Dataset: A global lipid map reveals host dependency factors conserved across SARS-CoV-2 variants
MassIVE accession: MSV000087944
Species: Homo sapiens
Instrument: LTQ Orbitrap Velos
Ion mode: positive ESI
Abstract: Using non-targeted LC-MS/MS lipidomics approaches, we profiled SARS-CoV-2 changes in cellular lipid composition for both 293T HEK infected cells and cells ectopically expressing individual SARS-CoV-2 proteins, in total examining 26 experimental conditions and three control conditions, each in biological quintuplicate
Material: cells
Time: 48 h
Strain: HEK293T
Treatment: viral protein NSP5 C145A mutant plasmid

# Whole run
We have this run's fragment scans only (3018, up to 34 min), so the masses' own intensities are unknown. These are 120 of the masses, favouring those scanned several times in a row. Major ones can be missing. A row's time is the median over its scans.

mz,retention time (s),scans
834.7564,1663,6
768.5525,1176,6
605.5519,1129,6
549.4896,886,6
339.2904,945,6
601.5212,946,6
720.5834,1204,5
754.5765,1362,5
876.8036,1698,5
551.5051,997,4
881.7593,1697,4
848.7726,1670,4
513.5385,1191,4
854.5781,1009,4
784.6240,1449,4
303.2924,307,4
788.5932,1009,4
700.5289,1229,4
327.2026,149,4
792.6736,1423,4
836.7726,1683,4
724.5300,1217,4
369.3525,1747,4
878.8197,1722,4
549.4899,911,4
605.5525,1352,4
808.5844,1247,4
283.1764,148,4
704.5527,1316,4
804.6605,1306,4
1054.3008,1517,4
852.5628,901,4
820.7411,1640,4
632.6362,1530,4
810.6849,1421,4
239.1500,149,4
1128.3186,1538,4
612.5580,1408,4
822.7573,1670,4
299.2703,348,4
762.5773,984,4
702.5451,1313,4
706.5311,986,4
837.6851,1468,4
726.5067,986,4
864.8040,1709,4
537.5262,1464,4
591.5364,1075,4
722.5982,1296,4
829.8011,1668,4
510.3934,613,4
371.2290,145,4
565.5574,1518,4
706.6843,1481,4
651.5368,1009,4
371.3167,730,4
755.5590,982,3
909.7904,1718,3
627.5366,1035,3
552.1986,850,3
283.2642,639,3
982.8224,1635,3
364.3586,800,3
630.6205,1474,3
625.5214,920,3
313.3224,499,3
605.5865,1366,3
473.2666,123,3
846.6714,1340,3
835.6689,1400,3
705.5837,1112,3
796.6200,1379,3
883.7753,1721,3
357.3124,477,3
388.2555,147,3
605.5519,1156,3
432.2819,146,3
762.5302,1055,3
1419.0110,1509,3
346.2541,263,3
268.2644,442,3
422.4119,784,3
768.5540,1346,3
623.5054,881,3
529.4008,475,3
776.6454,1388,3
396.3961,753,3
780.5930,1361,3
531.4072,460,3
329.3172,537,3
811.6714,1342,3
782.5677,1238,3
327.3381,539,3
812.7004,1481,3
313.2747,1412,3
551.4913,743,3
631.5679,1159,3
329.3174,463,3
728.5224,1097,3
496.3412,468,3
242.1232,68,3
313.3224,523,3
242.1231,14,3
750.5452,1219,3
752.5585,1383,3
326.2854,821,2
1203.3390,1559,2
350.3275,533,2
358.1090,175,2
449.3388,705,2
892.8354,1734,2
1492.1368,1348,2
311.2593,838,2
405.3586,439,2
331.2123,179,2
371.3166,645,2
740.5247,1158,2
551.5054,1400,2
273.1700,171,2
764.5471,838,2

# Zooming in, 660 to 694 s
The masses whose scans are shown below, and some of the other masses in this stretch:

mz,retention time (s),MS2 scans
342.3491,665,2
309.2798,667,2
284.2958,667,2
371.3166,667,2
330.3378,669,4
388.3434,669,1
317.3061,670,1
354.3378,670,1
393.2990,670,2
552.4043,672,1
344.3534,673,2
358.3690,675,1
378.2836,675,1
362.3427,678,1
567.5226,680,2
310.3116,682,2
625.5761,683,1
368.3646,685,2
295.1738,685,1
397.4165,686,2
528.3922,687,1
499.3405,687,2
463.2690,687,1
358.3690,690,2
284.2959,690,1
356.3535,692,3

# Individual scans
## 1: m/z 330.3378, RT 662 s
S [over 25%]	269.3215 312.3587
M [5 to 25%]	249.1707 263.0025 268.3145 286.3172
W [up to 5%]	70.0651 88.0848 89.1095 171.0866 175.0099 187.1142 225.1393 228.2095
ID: Ion formula probably C20H44NO2+.

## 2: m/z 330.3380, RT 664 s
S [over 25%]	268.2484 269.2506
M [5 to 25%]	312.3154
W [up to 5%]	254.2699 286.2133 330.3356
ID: Ion formula probably C20H44NO2+. This scan alone may not settle the call. Some main peaks are unassigned, so the spectrum may be mixed.

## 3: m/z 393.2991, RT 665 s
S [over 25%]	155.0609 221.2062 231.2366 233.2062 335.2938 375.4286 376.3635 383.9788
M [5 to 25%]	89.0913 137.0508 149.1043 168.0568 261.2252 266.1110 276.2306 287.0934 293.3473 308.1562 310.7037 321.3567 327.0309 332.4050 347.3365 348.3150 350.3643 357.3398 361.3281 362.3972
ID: Composition C22H42NaO4+; not identified further. This ion alone may not settle the call. Some main peaks are unassigned, so the spectrum may be mixed.

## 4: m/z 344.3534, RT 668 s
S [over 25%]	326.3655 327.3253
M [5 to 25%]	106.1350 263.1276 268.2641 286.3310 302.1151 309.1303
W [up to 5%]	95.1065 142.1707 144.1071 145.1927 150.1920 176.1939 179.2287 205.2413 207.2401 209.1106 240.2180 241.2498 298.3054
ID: Composition C21H46NO2+; not identified further.

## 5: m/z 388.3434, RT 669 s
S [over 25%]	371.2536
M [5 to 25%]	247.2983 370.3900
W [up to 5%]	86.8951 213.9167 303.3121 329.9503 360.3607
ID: Composition C22H46NO4+; not identified further. This scan alone may not settle the call. Some main peaks are unassigned, so the spectrum may be mixed.

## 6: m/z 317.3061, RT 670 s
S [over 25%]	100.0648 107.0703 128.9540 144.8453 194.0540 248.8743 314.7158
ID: Ion formula probably C19H41O3+. This scan alone may not settle the call.

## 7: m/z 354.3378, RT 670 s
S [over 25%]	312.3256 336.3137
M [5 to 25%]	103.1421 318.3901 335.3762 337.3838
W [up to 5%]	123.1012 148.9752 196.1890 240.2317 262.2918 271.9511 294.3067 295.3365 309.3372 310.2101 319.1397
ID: Ion formula probably C22H44NO2+. Some main peaks are unassigned, so the spectrum may be mixed.

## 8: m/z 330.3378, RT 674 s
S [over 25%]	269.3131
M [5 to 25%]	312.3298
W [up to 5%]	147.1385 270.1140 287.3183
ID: Ion formula probably C20H44NO2+. Some main peaks are unassigned, so the spectrum may be mixed.

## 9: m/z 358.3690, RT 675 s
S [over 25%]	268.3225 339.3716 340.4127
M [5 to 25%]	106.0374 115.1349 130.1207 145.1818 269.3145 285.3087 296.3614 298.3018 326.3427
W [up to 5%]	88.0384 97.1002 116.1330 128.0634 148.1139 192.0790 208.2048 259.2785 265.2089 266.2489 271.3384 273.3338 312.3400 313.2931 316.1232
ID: Ion formula probably C22H48NO2+.

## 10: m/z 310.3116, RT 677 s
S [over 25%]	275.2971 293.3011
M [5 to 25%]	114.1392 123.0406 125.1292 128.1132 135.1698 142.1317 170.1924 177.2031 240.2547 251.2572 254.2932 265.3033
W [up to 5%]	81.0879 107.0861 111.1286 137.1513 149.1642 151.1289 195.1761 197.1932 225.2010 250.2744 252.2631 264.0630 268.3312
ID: Ion formula probably C20H40NO+. This scan alone may not settle the call. Some main peaks are unassigned, so the spectrum may be mixed.

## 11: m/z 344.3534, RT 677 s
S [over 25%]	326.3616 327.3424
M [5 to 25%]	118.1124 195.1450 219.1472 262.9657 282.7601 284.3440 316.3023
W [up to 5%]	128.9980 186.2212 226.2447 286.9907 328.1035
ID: Composition C21H46NO2+; not identified further. This scan alone may not settle the call. Some main peaks are unassigned, so the spectrum may be mixed.

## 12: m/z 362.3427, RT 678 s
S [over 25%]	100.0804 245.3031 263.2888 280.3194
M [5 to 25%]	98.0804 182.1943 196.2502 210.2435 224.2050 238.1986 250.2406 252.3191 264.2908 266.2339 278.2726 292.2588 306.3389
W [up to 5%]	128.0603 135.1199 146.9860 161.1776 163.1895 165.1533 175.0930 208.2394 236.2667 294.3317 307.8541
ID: Ion formula probably C24H44NO+. Some main peaks are unassigned, so the spectrum may be mixed.

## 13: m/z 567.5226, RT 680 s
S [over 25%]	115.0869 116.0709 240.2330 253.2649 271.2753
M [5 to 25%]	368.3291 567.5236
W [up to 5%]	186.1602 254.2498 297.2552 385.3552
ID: Tentative formulas, best first: C33H67N4O3+ 0.76. Top candidate: [M+H]+ of C33H66N4O3. Under C33H67N4O3+: fragment formulas: 385.3552 C21H45N4O2+, 368.3291 C21H42N3O2+, 271.2753 C16H35N2O+, 253.2649 C16H33N2+, 240.2330 C15H30NO+, 116.0709 C5H10NO2+, 115.0869 C5H11N2O+.

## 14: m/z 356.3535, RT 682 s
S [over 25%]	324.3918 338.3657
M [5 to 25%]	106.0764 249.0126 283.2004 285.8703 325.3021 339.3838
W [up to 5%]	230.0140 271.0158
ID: Ion formula probably C22H46NO2+. Some main peaks are unassigned, so the spectrum may be mixed.

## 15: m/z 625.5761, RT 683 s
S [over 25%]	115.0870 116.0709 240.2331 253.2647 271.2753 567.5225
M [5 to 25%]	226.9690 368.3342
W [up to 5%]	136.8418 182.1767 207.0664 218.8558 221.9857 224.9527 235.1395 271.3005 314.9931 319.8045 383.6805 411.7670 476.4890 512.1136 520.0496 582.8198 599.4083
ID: Fragments with one fitting formula: 116.0709 C5H10NO2+, 115.0870 C5H11N2O+.

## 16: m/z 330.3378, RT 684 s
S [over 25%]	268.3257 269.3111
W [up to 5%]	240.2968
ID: Ion formula probably C20H44NO2+. Some main peaks are unassigned, so the spectrum may be mixed.

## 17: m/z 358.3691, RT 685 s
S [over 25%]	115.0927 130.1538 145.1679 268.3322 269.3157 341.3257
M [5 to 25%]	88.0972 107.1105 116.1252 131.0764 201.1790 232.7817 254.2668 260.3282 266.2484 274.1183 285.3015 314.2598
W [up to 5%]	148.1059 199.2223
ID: Ion formula probably C22H48NO2+. Some main peaks are unassigned, so the spectrum may be mixed.

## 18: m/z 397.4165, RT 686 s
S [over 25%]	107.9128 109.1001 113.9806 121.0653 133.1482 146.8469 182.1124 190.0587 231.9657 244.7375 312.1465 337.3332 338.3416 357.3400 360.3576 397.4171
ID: Ion formula probably C25H53N2O+.

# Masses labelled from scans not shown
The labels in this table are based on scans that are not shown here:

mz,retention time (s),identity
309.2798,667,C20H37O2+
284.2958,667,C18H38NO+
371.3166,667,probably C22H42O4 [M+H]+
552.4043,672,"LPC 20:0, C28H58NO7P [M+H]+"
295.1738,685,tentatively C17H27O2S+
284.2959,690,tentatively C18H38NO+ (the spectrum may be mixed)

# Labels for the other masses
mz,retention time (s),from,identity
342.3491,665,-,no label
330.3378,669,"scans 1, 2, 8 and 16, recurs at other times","tentatively C20H44NO2+ (perhaps background, or a peak's tail)"
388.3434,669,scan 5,probably C22H46NO4+ (the spectrum may be mixed)
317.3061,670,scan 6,tentatively C19H41O3+
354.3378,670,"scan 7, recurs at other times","tentatively C22H44NO2+ (the spectrum may be mixed) (perhaps background, or a peak's tail)"
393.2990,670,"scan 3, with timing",probably [M+Na]+ of the molecule that gives 371.3166 (C22H42O4)
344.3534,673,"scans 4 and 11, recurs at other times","probably C21H46NO2+ (perhaps background, or a peak's tail)"
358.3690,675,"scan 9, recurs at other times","tentatively C22H48NO2+ (perhaps background, or a peak's tail)"
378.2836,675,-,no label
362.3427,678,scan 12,tentatively C24H44NO+ (the spectrum may be mixed)
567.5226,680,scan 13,no label
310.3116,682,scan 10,tentatively C20H40NO+ (the spectrum may be mixed)
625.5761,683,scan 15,no label
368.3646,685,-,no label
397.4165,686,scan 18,tentatively C25H53N2O+
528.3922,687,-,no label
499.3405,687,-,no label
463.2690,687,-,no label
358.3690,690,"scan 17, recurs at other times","tentatively C22H48NO2+ (the spectrum may be mixed) (perhaps background, or a peak's tail)"
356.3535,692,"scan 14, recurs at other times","tentatively C22H46NO2+ (the spectrum may be mixed) (perhaps background, or a peak's tail)"

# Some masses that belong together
- At 667 s, 2 masses probably come from one molecule, C22H42O4: 371.3166 [M+H]+ and 393.2990 [M+Na]+.